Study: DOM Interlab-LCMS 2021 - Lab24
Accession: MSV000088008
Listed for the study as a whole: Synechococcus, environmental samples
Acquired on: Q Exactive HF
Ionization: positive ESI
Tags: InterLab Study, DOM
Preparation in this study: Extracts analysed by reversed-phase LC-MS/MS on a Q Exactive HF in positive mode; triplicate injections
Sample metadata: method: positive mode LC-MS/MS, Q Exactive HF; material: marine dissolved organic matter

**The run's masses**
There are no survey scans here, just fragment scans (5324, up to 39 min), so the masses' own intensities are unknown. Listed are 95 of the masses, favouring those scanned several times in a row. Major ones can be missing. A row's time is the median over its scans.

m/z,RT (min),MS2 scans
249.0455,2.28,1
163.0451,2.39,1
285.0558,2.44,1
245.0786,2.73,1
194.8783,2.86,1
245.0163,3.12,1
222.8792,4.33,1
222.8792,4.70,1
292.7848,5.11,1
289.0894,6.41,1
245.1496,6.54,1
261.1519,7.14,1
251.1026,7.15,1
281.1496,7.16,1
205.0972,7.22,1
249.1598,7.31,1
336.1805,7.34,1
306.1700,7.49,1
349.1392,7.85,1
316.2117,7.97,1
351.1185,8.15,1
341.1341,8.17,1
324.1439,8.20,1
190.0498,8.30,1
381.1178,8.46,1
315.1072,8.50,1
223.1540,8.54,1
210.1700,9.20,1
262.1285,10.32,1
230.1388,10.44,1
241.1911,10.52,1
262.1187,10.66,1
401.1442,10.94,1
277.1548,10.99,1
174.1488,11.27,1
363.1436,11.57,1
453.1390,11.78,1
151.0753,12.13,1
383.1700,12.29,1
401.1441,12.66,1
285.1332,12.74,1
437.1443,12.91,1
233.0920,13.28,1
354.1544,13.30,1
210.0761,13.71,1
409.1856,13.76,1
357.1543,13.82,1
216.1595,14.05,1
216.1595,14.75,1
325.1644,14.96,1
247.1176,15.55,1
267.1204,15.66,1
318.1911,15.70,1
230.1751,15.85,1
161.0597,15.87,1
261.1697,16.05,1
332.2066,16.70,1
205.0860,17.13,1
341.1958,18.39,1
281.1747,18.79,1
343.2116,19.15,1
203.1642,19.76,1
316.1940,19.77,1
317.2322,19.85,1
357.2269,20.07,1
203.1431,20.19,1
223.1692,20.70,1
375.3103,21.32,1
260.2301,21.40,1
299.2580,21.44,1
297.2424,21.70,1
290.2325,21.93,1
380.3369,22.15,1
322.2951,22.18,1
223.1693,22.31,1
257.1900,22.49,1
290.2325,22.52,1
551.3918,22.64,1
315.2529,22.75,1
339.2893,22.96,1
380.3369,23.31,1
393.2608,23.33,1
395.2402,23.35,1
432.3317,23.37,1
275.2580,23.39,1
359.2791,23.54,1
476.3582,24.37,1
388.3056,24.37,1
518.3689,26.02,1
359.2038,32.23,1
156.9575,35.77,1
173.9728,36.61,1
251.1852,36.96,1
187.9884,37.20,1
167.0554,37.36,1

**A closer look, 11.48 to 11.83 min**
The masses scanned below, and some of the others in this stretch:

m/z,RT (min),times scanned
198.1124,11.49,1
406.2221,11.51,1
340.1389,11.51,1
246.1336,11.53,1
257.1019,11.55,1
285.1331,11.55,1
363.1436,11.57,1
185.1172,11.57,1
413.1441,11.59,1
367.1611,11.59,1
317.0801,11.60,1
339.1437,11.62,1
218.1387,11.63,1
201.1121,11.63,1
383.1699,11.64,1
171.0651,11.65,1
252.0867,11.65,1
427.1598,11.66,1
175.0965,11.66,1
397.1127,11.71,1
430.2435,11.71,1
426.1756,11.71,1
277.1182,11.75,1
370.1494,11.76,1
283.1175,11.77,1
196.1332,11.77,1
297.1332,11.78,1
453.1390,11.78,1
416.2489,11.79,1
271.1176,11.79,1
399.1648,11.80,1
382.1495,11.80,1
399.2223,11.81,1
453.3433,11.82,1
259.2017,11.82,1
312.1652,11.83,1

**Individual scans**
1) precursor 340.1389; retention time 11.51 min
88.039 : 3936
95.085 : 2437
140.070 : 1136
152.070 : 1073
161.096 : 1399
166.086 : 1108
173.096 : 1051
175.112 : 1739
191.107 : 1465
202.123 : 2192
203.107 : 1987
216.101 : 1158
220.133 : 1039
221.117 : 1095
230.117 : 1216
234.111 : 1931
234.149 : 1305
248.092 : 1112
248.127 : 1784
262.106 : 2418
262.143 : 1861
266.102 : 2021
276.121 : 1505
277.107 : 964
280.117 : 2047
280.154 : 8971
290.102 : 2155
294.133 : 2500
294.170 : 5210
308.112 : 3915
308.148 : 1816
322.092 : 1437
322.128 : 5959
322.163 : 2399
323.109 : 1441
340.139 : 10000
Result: Composition C16H22NO7+; not identified further. Confidence 0.99.
Fragment ions:
- 88.039 C3H6NO2+
- 95.085 C7H11+
- 140.070 C7H10NO2+
- 152.070 C8H10NO2+ loss of C8H12O5
- 161.096 C11H13O+ loss of C5H9NO6
- 166.086 C9H12NO2+ loss of C7H10O5
- 173.096 C12H13O+ loss of C4H9NO6
- 175.112 C12H15O+ loss of C4H7NO6
- 191.107 C12H15O2+ loss of C4H7NO5
- 202.123 C13H16NO+ loss of C3H6O6
- 203.107 C13H15O2+ loss of C3H7NO5
- 216.101 C13H14NO2+ loss of C3H8O5
- 220.133 C13H18NO2+ loss of C3H4O5
- 221.117 C13H17O3+ loss of C3H5NO4
- 230.117 C14H16NO2+ loss of C2H6O5
- 234.149 C14H20NO2+ loss of C2H2O5
- 248.092 C13H14NO4+ loss of C3H8O3
- 262.143 C15H20NO3+ loss of CH2O4
- 266.102 C13H16NO5+ loss of C3H6O2
- 277.107 C15H17O5+ loss of CH5NO2
- 280.117 C14H18NO5+ loss of C2H4O2
- 290.102 C15H16NO5+
- 308.112 C15H18NO6+ loss of CH4O
- 340.139 C16H22NO7+ (precursor)

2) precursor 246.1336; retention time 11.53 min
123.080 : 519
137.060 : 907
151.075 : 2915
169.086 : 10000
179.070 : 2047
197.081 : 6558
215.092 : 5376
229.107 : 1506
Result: Composition C11H20NO5+; not identified further. Confidence 1.00.
Fragment ions:
- 123.080 C8H11O+ loss of C3H9NO4
- 137.060 C8H9O2+
- 151.075 C9H11O2+
- 169.086 C9H13O3+ loss of C2H7NO2
- 179.070 C10H11O3+
- 197.081 C10H13O4+
- 215.092 C10H15O5+ loss of CH5N
- 229.107 C11H17O5+ loss of NH3

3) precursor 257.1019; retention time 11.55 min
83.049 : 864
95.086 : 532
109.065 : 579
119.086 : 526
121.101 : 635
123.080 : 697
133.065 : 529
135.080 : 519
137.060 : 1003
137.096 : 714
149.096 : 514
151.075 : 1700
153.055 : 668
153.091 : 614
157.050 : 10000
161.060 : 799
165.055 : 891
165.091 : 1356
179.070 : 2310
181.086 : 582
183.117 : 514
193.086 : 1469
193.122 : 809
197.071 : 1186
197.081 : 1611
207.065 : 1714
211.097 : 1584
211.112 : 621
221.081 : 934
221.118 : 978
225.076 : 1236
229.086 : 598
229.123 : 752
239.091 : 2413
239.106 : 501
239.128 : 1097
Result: Likely formula C12H16O6 ([M+H]+, ion C12H17O6+). Confidence 0.80.
Fragment ions:
- 83.049 C5H7O+ loss of C7H10O5
- 95.086 C7H11+ loss of C5H6O6
- 109.065 C7H9O+ loss of C5H8O5
- 119.086 C9H11+ loss of C3H6O6
- 121.101 C9H13+ loss of C3H4O6
- 123.080 C8H11O+ loss of C4H6O5
- 133.065 C9H9O+ loss of C3H8O5
- 135.080 C9H11O+ loss of C3H6O5
- 137.060 C8H9O2+ loss of C4H8O4
- 137.096 C9H13O+ loss of C3H4O5
- 149.096 C10H13O+ loss of C2H4O5
- 151.075 C9H11O2+ loss of C3H6O4
- 153.055 C8H9O3+ loss of C4H8O3
- 153.091 C9H13O2+ loss of C3H4O4
- 157.050 C7H9O4+ loss of C5H8O2
- 161.060 C10H9O2+
- 165.055 C9H9O3+ loss of C3H8O3
- 165.091 C10H13O2+ loss of C2H4O4
- 179.070 C10H11O3+ loss of C2H6O3
- 181.086 C10H13O3+ loss of C2H4O3
- 193.086 C11H13O3+ loss of CH2O2 + H2O
- 197.081 C10H13O4+ loss of C2H4O2
- 207.065 C11H11O4+
- 211.097 C11H15O4+ loss of CH2O2
- 221.081 C12H13O4+ loss of 2 H2O
- 225.076 C11H13O5+ loss of CH4O
- 239.091 C12H15O5+ loss of H2O

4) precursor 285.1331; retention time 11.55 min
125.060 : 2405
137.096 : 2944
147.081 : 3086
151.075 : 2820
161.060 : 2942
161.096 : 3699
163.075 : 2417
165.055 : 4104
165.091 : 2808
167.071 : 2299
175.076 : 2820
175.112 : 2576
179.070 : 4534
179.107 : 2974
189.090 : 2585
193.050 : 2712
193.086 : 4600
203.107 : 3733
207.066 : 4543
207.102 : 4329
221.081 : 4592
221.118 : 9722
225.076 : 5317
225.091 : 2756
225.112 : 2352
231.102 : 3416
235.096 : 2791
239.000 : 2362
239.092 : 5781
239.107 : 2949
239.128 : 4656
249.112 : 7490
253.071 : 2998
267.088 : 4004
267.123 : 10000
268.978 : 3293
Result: Likely formula C14H20O6 ([M+H]+, ion C14H21O6+). Confidence 0.86.
Fragment ions:
- 125.060 C7H9O2+ loss of C7H12O4
- 137.096 C9H13O+ loss of C5H8O5
- 147.081 C10H11O+ loss of C4H10O5
- 151.075 C9H11O2+ loss of C5H10O4
- 161.096 C11H13O+ loss of C3H8O5
- 163.075 C10H11O2+ loss of C4H10O4
- 165.055 C9H9O3+ loss of C5H12O3
- 165.091 C10H13O2+ loss of C4H8O4
- 167.071 C9H11O3+ loss of C5H10O3
- 175.076 C11H11O2+
- 175.112 C12H15O+ loss of C2H6O5
- 179.070 C10H11O3+ loss of C4H10O3
- 179.107 C11H15O2+ loss of C3H6O4
- 189.090 C12H13O2+
- 193.086 C11H13O3+ loss of C3H8O3
- 203.107 C13H15O2+
- 207.066 C11H11O4+
- 207.102 C12H15O3+ loss of C2H6O3
- 221.081 C12H13O4+
- 221.118 C13H17O3+ loss of CH2O2 + H2O
- 225.076 C11H13O5+ loss of C3H8O
- 225.112 C12H17O4+ loss of C2H4O2
- 231.102 C14H15O3+ loss of 3 H2O
- 235.096 C13H15O4+
- 239.092 C12H15O5+ loss of C2H6O
- 239.128 C13H19O4+ loss of CH2O2
- 249.112 C14H17O4+ loss of 2 H2O
- 267.123 C14H19O5+ loss of H2O

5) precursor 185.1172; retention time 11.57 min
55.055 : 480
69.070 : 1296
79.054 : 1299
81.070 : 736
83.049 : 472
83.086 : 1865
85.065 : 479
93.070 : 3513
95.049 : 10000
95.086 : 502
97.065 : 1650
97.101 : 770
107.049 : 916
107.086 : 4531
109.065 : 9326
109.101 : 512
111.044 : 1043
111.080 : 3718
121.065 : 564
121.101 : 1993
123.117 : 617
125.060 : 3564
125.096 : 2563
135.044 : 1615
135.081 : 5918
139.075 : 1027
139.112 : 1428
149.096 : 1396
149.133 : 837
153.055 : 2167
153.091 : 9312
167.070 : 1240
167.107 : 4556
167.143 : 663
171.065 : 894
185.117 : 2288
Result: Likely formula C10H16O3 ([M+H]+, ion C10H17O3+). Confidence 0.89.
Fragment ions:
- 55.055 C4H7+ loss of C6H10O3
- 69.070 C5H9+ loss of C5H8O3
- 79.054 C6H7+ loss of C4H10O3
- 81.070 C6H9+ loss of C4H8O3
- 83.049 C5H7O+ loss of C5H10O2
- 83.086 C6H11+ loss of C4H6O3
- 85.065 C5H9O+ loss of C5H8O2
- 93.070 C7H9+ loss of C3H8O3
- 95.049 C6H7O+ loss of C4H10O2
- 95.086 C7H11+ loss of C3H6O3
- 97.065 C6H9O+ loss of C4H8O2
- 97.101 C7H13+ loss of C3H4O3
- 107.049 C7H7O+
- 107.086 C8H11+ loss of C2H6O3
- 109.065 C7H9O+ loss of C3H8O2
- 109.101 C8H13+ loss of C2H4O3
- 111.044 C6H7O2+ loss of C4H10O
- 111.080 C7H11O+ loss of C3H6O2
- 121.065 C8H9O+
- 121.101 C9H13+ loss of CH2O2 + H2O
- 123.117 C9H15+ loss of CH2O3
- 125.060 C7H9O2+ loss of C3H8O
- 125.096 C8H13O+ loss of C2H4O2
- 135.081 C9H11O+
- 139.075 C8H11O2+ loss of C2H6O
- 139.112 C9H15O+ loss of CH2O2
- 149.096 C10H13O+ loss of 2 H2O
- 153.091 C9H13O2+ loss of CH4O
- 167.107 C10H15O2+ loss of H2O
- 185.117 C10H17O3+ (precursor)

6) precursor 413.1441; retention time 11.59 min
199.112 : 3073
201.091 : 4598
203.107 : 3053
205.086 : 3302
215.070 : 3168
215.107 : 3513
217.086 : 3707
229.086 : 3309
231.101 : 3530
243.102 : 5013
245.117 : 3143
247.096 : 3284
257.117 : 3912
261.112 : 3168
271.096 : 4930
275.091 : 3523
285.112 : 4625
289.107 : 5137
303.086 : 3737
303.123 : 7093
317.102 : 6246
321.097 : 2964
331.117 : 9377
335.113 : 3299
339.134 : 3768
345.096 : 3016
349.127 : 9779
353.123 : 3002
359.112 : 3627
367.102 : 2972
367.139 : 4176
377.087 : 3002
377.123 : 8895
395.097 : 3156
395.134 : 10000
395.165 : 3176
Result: Likely formula C19H24O10 ([M+H]+, ion C19H25O10+). Confidence 0.95.
Fragment ions:
- 199.112 C14H15O+
- 201.091 C13H13O2+
- 203.107 C13H15O2+
- 205.086 C12H13O3+
- 215.070 C13H11O3+ loss of C6H14O7
- 215.107 C14H15O2+ loss of C5H10O8
- 217.086 C13H13O3+ loss of C6H12O7
- 229.086 C14H13O3+ loss of C5H12O7
- 231.101 C14H15O3+ loss of C5H10O7
- 243.102 C15H15O3+ loss of C4H10O7
- 245.117 C15H17O3+ loss of C4H8O7
- 247.096 C14H15O4+ loss of C5H10O6
- 257.117 C16H17O3+ loss of C3H8O7
- 261.112 C15H17O4+ loss of C4H8O6
- 271.096 C16H15O4+
- 275.091 C15H15O5+ loss of C4H10O5
- 285.112 C17H17O4+
- 289.107 C16H17O5+ loss of C3H8O5
- 303.123 C17H19O5+ loss of C2H6O5
- 317.102 C17H17O6+
- 321.097 C16H17O7+ loss of C3H8O3
- 331.117 C18H19O6+
- 335.113 C17H19O7+ loss of C2H6O3
- 353.123 C17H21O8+ loss of C2H4O2
- 359.112 C19H19O7+ loss of 3 H2O
- 367.102 C17H19O9+ loss of C2H6O
- 367.139 C18H23O8+ loss of CH2O2
- 377.123 C19H21O8+ loss of 2 H2O
- 395.134 C19H23O9+ loss of H2O

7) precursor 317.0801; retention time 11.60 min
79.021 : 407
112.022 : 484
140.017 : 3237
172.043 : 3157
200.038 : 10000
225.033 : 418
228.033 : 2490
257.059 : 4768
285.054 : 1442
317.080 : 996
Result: Likely formula C12H16N2O6S ([M+H]+, ion C12H17N2O6S+). Confidence 0.97. Class: Carboxylic acids and derivatives.
Structure candidates for C12H16N2O6S [M+H]+, most likely first:
- COC(=O)CNC(=O)C1CSC2(C(=O)OC)CCC(=O)N12 (in silico) (11%)
- none of these (89%)
Fragment ions:
- 79.021 C2H7OS+
- 112.022 C5H6NS+
- 140.017 C6H6NOS+ loss of C6H11NO5
- 172.043 C7H10NO2S+ loss of C5H7NO4
- 200.038 C8H10NO3S+ loss of C4H7NO3
- 225.033 C9H9N2O3S+ loss of C3H8O3
- 228.033 C9H10NO4S+ loss of C3H7NO2
- 257.059 C10H13N2O4S+ loss of C2H4O2
- 285.054 C11H13N2O5S+ loss of CH4O
- 317.080 C12H17N2O6S+ (precursor)

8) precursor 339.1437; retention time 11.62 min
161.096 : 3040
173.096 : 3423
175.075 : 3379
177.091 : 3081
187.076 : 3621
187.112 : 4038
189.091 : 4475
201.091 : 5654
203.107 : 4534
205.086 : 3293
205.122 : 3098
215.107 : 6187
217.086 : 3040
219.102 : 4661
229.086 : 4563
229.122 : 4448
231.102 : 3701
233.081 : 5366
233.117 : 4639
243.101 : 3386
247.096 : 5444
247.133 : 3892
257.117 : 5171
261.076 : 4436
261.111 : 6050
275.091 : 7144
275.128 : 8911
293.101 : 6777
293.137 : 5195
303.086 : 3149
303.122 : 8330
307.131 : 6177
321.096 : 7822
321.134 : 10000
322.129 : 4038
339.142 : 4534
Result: Likely formula C17H22O7 ([M+H]+, ion C17H23O7+). Confidence 0.90.
Fragment ions:
- 161.096 C11H13O+ loss of C6H10O6
- 173.096 C12H13O+ loss of C5H10O6
- 175.075 C11H11O2+ loss of C6H12O5
- 177.091 C11H13O2+ loss of C6H10O5
- 187.076 C12H11O2+ loss of C5H12O5
- 187.112 C13H15O+ loss of C4H8O6
- 189.091 C12H13O2+ loss of C5H10O5
- 201.091 C13H13O2+ loss of C4H10O5
- 203.107 C13H15O2+ loss of C4H8O5
- 205.086 C12H13O3+ loss of C5H10O4
- 205.122 C13H17O2+ loss of C4H6O5
- 215.107 C14H15O2+ loss of C3H8O5
- 217.086 C13H13O3+ loss of C4H10O4
- 219.102 C13H15O3+ loss of C4H8O4
- 229.086 C14H13O3+
- 229.122 C15H17O2+ loss of C2H6O5
- 231.102 C14H15O3+ loss of C3H8O4
- 233.081 C13H13O4+ loss of C4H10O3
- 233.117 C14H17O3+ loss of C3H6O4
- 243.101 C15H15O3+
- 247.096 C14H15O4+ loss of C3H8O3
- 247.133 C15H19O3+ loss of C2H4O4
- 257.117 C16H17O3+
- 261.076 C14H13O5+
- 275.091 C15H15O5+
- 275.128 C16H19O4+ loss of CH2O2 + H2O
- 303.122 C17H19O5+ loss of 2 H2O
- 321.134 C17H21O6+ loss of H2O
- 339.142 C17H23O7+ (precursor)

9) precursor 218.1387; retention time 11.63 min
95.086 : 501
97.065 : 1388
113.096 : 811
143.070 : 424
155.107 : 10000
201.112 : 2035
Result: Composition C10H20NO4+; not identified further. Confidence 1.00.
Fragment ions:
- 95.086 C7H11+ loss of C3H9NO4
- 97.065 C6H9O+ loss of C4H11NO3
- 113.096 C7H13O+ loss of C3H7NO3
- 143.070 C7H11O3+ loss of C3H9NO
- 155.107 C9H15O2+ loss of CH5NO2
- 201.112 C10H17O4+ loss of NH3

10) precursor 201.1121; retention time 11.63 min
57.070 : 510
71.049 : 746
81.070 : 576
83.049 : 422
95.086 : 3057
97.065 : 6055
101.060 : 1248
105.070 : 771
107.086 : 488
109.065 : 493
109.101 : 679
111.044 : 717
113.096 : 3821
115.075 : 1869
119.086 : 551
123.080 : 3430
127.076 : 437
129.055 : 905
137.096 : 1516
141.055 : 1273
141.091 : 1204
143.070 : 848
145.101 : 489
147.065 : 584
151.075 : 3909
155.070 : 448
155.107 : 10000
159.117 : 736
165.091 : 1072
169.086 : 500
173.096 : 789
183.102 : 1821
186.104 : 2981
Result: Composition C10H17O4+; not identified further. Confidence 0.99.
Fragment ions:
- 57.070 C4H9+ loss of C6H8O4
- 71.049 C4H7O+ loss of C6H10O3
- 81.070 C6H9+ loss of C4H8O4
- 83.049 C5H7O+ loss of C5H10O3
- 95.086 C7H11+ loss of C3H6O4
- 97.065 C6H9O+ loss of C4H8O3
- 101.060 C5H9O2+ loss of C5H8O2
- 105.070 C8H9+
- 107.086 C8H11+ loss of C2H6O4
- 109.065 C7H9O+ loss of C3H8O3
- 109.101 C8H13+ loss of C2H4O4
- 111.044 C6H7O2+ loss of C4H10O2
- 113.096 C7H13O+ loss of C3H4O3
- 115.075 C6H11O2+ loss of C4H6O2
- 119.086 C9H11+
- 123.080 C8H11O+ loss of C2H6O3
- 127.076 C7H11O2+ loss of C3H6O2
- 129.055 C6H9O3+ loss of C4H8O
- 137.096 C9H13O+ loss of CH2O2 + H2O
- 141.055 C7H9O3+ loss of C3H8O
- 141.091 C8H13O2+ loss of C2H4O2
- 143.070 C7H11O3+ loss of C3H6O
- 147.065 C6H11O4+ loss of C4H6
- 151.075 C9H11O2+
- 155.070 C8H11O3+ loss of C2H6O
- 155.107 C9H15O2+ loss of CH2O2
- 165.091 C10H13O2+ loss of 2 H2O
- 169.086 C9H13O3+ loss of CH4O
- 183.102 C10H15O3+ loss of H2O

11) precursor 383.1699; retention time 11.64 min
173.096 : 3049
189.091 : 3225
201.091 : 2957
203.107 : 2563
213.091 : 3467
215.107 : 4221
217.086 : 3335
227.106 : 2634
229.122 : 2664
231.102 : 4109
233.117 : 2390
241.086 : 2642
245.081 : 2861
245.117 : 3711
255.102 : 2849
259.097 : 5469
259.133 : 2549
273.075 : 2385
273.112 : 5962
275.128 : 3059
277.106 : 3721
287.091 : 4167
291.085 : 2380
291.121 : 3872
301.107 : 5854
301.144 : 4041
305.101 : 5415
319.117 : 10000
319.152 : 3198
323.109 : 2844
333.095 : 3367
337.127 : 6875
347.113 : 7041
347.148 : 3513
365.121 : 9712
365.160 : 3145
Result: Likely formula C19H26O8 ([M+H]+, ion C19H27O8+). Confidence 0.91.
Fragment ions:
- 173.096 C12H13O+
- 189.091 C12H13O2+ loss of C7H14O6
- 201.091 C13H13O2+ loss of C6H14O6
- 203.107 C13H15O2+ loss of C6H12O6
- 215.107 C14H15O2+ loss of C5H12O6
- 217.086 C13H13O3+ loss of C6H14O5
- 229.122 C15H17O2+ loss of C4H10O6
- 231.102 C14H15O3+ loss of C5H12O5
- 233.117 C14H17O3+ loss of C5H10O5
- 245.117 C15H17O3+ loss of C4H10O5
- 255.102 C16H15O3+
- 259.133 C16H19O3+ loss of C3H8O5
- 273.112 C16H17O4+
- 275.128 C16H19O4+ loss of C3H8O4
- 287.091 C16H15O5+
- 301.107 C17H17O5+
- 301.144 C18H21O4+
- 319.117 C17H19O6+
- 365.160 C19H25O7+ loss of H2O

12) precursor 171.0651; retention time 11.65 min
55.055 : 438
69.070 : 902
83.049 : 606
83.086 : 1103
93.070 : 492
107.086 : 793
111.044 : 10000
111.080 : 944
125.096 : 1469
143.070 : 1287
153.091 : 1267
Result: Likely formula C8H10O4 ([M+H]+, ion C8H11O4+). Confidence 0.90.
Fragment ions:
- 55.055 C4H7+ loss of C4H4O4
- 69.070 C5H9+ loss of C3H2O4
- 83.049 C5H7O+ loss of C3H4O3
- 83.086 C6H11+ loss of C2O4
- 93.070 C7H9+ loss of CH2O4
- 111.044 C6H7O2+ loss of C2H4O2
- 143.070 C7H11O3+ loss of CO

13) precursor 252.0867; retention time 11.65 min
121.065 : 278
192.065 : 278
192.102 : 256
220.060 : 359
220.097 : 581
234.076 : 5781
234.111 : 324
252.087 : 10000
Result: Composition C12H14NO5+; not identified further. Confidence 1.00.
Fragment ions:
- 121.065 C8H9O+ loss of C4H5NO4
- 192.065 C10H10NO3+ loss of C2H4O2
- 220.060 C11H10NO4+ loss of CH4O
- 234.076 C12H12NO4+ loss of H2O
- 252.087 C12H14NO5+ (precursor)

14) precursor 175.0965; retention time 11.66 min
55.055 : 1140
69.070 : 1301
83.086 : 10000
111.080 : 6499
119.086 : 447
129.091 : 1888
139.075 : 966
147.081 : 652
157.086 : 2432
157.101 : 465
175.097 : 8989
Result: Likely formula C8H14O4 ([M+H]+, ion C8H15O4+). Confidence 0.99. Class: Fatty Acyls.
Structure candidates for C8H14O4 [M+H]+, most likely first:
- Suberic acid, O=C(O)CCCCCCC(=O)O (28%)
- none of these (72%)
Fragment ions:
- 55.055 C4H7+ loss of C4H8O4
- 69.070 C5H9+ loss of C3H6O4
- 83.086 C6H11+ loss of C2H4O4
- 111.080 C7H11O+ loss of CH2O2 + H2O
- 129.091 C7H13O2+ loss of CH2O2
- 139.075 C8H11O2+ loss of 2 H2O
- 157.086 C8H13O3+ loss of H2O
- 175.097 C8H15O4+ (precursor)

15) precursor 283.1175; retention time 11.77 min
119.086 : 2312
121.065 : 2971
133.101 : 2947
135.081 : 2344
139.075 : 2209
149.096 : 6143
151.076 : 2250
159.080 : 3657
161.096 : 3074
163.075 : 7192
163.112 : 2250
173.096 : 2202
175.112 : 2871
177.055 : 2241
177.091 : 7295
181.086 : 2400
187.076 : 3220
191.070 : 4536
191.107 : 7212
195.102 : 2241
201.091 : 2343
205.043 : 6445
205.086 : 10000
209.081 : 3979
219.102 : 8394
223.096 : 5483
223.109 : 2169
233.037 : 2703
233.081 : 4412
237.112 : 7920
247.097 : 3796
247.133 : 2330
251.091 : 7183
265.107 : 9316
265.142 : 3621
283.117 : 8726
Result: Composition C14H19O6+; not identified further. Confidence 0.99.
Fragment ions:
- 119.086 C9H11+ loss of C5H8O6
- 121.065 C8H9O+ loss of C6H10O5
- 133.101 C10H13+ loss of C4H6O6
- 135.081 C9H11O+ loss of C5H8O5
- 139.075 C8H11O2+ loss of C6H8O4
- 149.096 C10H13O+ loss of C4H6O5
- 151.076 C9H11O2+ loss of C5H8O4
- 159.080 C11H11O+ loss of C3H8O5
- 161.096 C11H13O+ loss of C3H6O5
- 163.075 C10H11O2+ loss of C4H8O4
- 163.112 C11H15O+ loss of C3H4O5
- 173.096 C12H13O+ loss of C2H6O5
- 175.112 C12H15O+ loss of C2H4O5
- 177.055 C10H9O3+ loss of C4H10O3
- 177.091 C11H13O2+ loss of C3H6O4
- 181.086 C10H13O3+ loss of C4H6O3
- 187.076 C12H11O2+
- 191.070 C11H11O3+ loss of C3H8O3
- 191.107 C12H15O2+ loss of C2H4O4
- 195.102 C11H15O3+ loss of C3H4O3
- 201.091 C13H13O2+
- 205.086 C12H13O3+ loss of C2H6O3
- 209.081 C11H13O4+ loss of C3H6O2
- 219.102 C13H15O3+ loss of CH2O2 + H2O
- 223.096 C12H15O4+ loss of C2H4O2
- 233.081 C13H13O4+
- 237.112 C13H17O4+ loss of CH2O2
- 247.097 C14H15O4+ loss of 2 H2O
- 251.091 C13H15O5+ loss of CH4O
- 265.107 C14H17O5+ loss of H2O
- 283.117 C14H19O6+ (precursor)

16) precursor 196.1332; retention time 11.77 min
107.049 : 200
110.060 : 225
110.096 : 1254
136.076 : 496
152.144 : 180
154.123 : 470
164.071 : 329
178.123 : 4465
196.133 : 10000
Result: Composition C11H18NO2+; not identified further. Confidence 0.97.
Fragment ions:
- 107.049 C7H7O+ loss of C4H11NO
- 110.060 C6H8NO+ loss of C5H10O
- 110.096 C7H12N+ loss of C4H6O2
- 136.076 C8H10NO+ loss of C3H8O
- 152.144 C10H18N+ loss of CO2
- 154.123 C9H16NO+ loss of C2H2O
- 178.123 C11H16NO+ loss of H2O
- 196.133 C11H18NO2+ (precursor)

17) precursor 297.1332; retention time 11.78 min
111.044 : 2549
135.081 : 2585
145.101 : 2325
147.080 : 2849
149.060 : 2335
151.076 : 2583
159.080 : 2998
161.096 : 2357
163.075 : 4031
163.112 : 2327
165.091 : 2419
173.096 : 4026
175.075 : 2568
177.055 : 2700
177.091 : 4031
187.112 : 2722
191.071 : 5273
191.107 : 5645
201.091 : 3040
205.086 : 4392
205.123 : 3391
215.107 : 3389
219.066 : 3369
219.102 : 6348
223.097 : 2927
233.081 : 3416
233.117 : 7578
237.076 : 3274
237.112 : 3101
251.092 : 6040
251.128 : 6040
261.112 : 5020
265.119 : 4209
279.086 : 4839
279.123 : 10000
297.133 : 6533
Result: Likely formula C15H20O6 ([M+H]+, ion C15H21O6+). Confidence 0.92.
Fragment ions:
- 111.044 C6H7O2+ loss of C9H14O4
- 135.081 C9H11O+ loss of C6H10O5
- 145.101 C11H13+ loss of C4H8O6
- 147.080 C10H11O+ loss of C5H10O5
- 149.060 C9H9O2+ loss of C6H12O4
- 151.076 C9H11O2+ loss of C6H10O4
- 159.080 C11H11O+ loss of C4H10O5
- 161.096 C11H13O+ loss of C4H8O5
- 163.075 C10H11O2+ loss of C5H10O4
- 163.112 C11H15O+ loss of C4H6O5
- 165.091 C10H13O2+ loss of C5H8O4
- 173.096 C12H13O+ loss of C3H8O5
- 175.075 C11H11O2+ loss of C4H10O4
- 177.055 C10H9O3+ loss of C5H12O3
- 177.091 C11H13O2+ loss of C4H8O4
- 187.112 C13H15O+ loss of C2H6O5
- 191.071 C11H11O3+ loss of C4H10O3
- 191.107 C12H15O2+ loss of C3H6O4
- 201.091 C13H13O2+
- 205.086 C12H13O3+ loss of C3H8O3
- 205.123 C13H17O2+ loss of C2H4O4
- 215.107 C14H15O2+
- 219.066 C12H11O4+
- 219.102 C13H15O3+ loss of C2H6O3
- 223.097 C12H15O4+ loss of C3H6O2
- 233.081 C13H13O4+
- 233.117 C14H17O3+ loss of CH2O2 + H2O
- 237.076 C12H13O5+ loss of C3H8O
- 237.112 C13H17O4+ loss of C2H4O2
- 251.092 C13H15O5+ loss of C2H6O
- 251.128 C14H19O4+ loss of CH2O2
- 261.112 C15H17O4+ loss of 2 H2O
- 279.123 C15H19O5+ loss of H2O
- 297.133 C15H21O6+ (precursor)

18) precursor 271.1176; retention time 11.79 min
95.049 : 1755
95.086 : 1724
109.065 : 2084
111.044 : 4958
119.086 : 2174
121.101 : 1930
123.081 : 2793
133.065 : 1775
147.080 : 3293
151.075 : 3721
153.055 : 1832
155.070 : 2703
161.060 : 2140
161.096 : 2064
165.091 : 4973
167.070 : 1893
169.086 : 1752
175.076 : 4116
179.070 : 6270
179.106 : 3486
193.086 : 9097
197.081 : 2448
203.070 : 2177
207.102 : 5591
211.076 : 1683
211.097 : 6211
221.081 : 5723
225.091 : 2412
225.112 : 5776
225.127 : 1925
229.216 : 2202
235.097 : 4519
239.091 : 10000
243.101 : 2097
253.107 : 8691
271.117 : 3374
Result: Likely formula C13H18O6 ([M+H]+, ion C13H19O6+). Confidence 0.85.
Fragment ions:
- 95.049 C6H7O+ loss of C7H12O5
- 95.086 C7H11+ loss of C6H8O6
- 109.065 C7H9O+ loss of C6H10O5
- 111.044 C6H7O2+ loss of C7H12O4
- 119.086 C9H11+ loss of C4H8O6
- 121.101 C9H13+ loss of C4H6O6
- 123.081 C8H11O+ loss of C5H8O5
- 133.065 C9H9O+ loss of C4H10O5
- 147.080 C10H11O+ loss of C3H8O5
- 151.075 C9H11O2+ loss of C4H8O4
- 153.055 C8H9O3+ loss of C5H10O3
- 155.070 C8H11O3+ loss of C5H8O3
- 161.060 C10H9O2+
- 161.096 C11H13O+ loss of C2H6O5
- 165.091 C10H13O2+ loss of C3H6O4
- 167.070 C9H11O3+ loss of C4H8O3
- 169.086 C9H13O3+ loss of C4H6O3
- 175.076 C11H11O2+
- 179.070 C10H11O3+ loss of C3H8O3
- 179.106 C11H15O2+ loss of C2H4O4
- 193.086 C11H13O3+ loss of C2H6O3
- 197.081 C10H13O4+ loss of C3H6O2
- 203.070 C12H11O3+
- 207.102 C12H15O3+ loss of CH2O2 + H2O
- 211.097 C11H15O4+ loss of C2H4O2
- 221.081 C12H13O4+
- 225.112 C12H17O4+ loss of CH2O2
- 235.097 C13H15O4+ loss of 2 H2O
- 239.091 C12H15O5+ loss of CH4O
- 253.107 C13H17O5+ loss of H2O
- 271.117 C13H19O6+ (precursor)

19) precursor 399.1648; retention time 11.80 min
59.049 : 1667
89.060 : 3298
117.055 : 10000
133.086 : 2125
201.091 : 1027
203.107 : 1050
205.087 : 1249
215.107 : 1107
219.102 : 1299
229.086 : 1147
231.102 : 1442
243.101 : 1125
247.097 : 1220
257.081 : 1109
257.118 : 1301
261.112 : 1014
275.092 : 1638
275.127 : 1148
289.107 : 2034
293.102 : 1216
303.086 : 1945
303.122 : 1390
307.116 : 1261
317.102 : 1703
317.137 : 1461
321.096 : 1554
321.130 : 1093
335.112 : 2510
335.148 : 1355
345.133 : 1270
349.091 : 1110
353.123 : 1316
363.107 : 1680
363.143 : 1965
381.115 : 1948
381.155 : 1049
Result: Likely formula C19H26O9 ([M+H]+, ion C19H27O9+). Confidence 0.86.
Fragment ions:
- 59.049 C3H7O+
- 89.060 C4H9O2+
- 117.055 C5H9O3+
- 133.086 C6H13O3+
- 201.091 C13H13O2+ loss of C6H14O7
- 203.107 C13H15O2+ loss of C6H12O7
- 205.087 C12H13O3+ loss of C7H14O6
- 215.107 C14H15O2+ loss of C5H12O7
- 219.102 C13H15O3+ loss of C6H12O6
- 231.102 C14H15O3+ loss of C5H12O6
- 247.097 C14H15O4+ loss of C5H12O5
- 257.118 C16H17O3+
- 261.112 C15H17O4+ loss of C4H10O5
- 275.127 C16H19O4+ loss of C3H8O5
- 289.107 C16H17O5+
- 293.102 C15H17O6+ loss of C4H10O3
- 303.086 C16H15O6+
- 303.122 C17H19O5+
- 317.102 C17H17O6+
- 321.096 C16H17O7+
- 345.133 C19H21O6+ loss of 3 H2O
- 353.123 C17H21O8+ loss of C2H6O
- 363.143 C19H23O7+ loss of 2 H2O
- 381.155 C19H25O8+ loss of H2O

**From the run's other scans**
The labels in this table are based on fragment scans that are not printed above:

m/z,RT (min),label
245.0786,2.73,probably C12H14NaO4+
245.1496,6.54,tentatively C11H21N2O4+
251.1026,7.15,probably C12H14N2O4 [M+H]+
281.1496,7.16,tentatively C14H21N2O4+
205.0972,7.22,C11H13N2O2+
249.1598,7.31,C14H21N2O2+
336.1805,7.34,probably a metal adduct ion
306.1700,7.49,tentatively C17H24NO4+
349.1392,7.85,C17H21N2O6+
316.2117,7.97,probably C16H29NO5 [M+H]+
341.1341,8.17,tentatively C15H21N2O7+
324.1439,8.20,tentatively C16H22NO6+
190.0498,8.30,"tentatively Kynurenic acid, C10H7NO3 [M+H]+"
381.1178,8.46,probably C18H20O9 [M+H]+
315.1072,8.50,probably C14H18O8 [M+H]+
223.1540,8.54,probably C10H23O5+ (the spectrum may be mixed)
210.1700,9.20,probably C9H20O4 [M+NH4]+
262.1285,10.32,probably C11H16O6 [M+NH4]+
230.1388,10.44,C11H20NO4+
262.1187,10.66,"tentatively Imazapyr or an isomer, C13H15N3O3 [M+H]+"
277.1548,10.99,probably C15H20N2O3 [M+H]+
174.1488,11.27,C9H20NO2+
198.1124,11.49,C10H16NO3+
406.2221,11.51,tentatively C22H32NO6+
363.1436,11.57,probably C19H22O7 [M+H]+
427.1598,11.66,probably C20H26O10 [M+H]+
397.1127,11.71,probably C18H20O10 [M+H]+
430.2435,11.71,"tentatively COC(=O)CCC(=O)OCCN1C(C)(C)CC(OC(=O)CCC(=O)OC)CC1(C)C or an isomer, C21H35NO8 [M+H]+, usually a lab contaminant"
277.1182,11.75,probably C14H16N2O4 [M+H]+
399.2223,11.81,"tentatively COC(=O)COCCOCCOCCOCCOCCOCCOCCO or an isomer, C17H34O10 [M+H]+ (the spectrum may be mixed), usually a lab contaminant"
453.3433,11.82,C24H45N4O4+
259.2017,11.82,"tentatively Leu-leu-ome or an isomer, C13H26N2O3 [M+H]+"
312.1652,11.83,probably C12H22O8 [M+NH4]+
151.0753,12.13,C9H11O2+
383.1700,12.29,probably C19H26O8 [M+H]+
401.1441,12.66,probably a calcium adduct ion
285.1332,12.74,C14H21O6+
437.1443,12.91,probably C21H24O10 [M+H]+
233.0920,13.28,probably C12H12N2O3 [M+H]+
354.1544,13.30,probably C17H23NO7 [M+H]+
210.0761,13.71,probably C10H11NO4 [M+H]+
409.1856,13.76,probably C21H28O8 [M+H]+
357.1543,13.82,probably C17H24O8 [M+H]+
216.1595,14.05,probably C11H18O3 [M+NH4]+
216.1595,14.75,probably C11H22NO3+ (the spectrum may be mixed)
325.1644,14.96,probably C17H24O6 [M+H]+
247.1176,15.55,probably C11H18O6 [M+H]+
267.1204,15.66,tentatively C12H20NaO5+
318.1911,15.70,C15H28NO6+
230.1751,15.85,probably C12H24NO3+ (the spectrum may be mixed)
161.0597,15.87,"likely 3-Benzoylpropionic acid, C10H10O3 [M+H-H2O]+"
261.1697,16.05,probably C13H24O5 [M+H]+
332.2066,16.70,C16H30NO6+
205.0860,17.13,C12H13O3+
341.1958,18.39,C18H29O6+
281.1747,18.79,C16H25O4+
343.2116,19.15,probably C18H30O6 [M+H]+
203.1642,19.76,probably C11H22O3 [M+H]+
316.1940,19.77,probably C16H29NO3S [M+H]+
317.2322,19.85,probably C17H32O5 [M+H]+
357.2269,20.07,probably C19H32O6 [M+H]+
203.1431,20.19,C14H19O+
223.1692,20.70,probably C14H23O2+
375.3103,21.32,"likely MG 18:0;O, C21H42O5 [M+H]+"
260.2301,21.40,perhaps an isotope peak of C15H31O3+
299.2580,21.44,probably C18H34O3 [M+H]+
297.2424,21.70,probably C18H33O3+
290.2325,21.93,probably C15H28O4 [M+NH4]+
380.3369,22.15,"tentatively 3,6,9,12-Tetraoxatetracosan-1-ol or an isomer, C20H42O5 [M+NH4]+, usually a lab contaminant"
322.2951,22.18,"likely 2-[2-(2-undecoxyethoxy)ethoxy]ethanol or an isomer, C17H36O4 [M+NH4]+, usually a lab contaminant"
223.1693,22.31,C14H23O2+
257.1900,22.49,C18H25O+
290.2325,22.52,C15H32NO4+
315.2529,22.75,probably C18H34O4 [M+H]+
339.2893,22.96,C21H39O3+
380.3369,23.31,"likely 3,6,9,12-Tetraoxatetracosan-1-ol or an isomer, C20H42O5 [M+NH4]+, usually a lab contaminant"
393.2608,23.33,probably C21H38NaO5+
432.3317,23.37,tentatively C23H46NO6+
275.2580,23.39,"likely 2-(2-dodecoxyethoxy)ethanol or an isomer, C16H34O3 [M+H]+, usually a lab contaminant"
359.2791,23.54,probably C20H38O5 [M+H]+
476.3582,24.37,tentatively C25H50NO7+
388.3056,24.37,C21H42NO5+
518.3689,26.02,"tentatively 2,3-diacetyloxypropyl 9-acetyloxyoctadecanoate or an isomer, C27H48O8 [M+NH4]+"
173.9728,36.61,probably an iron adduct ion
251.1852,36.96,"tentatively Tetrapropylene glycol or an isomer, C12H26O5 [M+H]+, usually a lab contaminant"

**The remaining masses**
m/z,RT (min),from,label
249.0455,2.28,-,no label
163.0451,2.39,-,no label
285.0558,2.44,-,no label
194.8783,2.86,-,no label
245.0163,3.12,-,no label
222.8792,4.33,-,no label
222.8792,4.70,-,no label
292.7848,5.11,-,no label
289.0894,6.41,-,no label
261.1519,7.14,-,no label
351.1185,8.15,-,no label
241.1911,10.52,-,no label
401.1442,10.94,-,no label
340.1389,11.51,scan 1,C16H22NO7+
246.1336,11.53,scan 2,C11H20NO5+
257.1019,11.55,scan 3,probably C12H16O6 [M+H]+
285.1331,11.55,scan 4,probably C14H20O6 [M+H]+
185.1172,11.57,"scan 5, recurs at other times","probably C10H16O3 [M+H]+ (perhaps background, or a peak's tail)"
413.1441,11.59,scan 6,probably C19H24O10 [M+H]+
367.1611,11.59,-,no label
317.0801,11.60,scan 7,probably C12H16N2O6S [M+H]+
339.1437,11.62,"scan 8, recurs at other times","probably C17H22O7 [M+H]+ (perhaps background, or a peak's tail)"
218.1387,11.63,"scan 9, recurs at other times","C10H20NO4+ (perhaps background, or a peak's tail)"
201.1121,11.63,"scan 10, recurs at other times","C10H17O4+ (perhaps background, or a peak's tail)"
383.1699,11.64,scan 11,probably C19H26O8 [M+H]+
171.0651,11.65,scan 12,probably C8H10O4 [M+H]+
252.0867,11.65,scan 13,C12H14NO5+
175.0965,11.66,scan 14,probably C8H14O4 [M+H]+
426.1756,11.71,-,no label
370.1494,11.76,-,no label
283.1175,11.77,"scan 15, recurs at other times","C14H19O6+ (perhaps background, or a peak's tail)"
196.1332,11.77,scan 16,C11H18NO2+
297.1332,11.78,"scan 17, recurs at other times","probably C15H20O6 [M+H]+ (perhaps background, or a peak's tail)"
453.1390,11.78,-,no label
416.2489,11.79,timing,"probably [M+NH4]+ of the molecule that gives 399.2223 (tentatively COC(=O)COCCOCCOCCOCCOCCOCCOCCO or an isomer), usually a lab contaminant"
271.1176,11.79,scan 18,probably C13H18O6 [M+H]+
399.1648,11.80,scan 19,probably C19H26O9 [M+H]+
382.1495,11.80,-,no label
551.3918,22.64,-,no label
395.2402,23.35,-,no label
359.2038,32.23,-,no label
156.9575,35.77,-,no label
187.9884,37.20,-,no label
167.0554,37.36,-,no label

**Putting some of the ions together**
- At 11.81 min, 2 masses probably come from one molecule, tentatively COC(=O)COCCOCCOCCOCCOCCOCCOCCO or an isomer (C17H34O10), usually a lab contaminant: 399.2223 [M+H]+ and 416.2489 [M+NH4]+.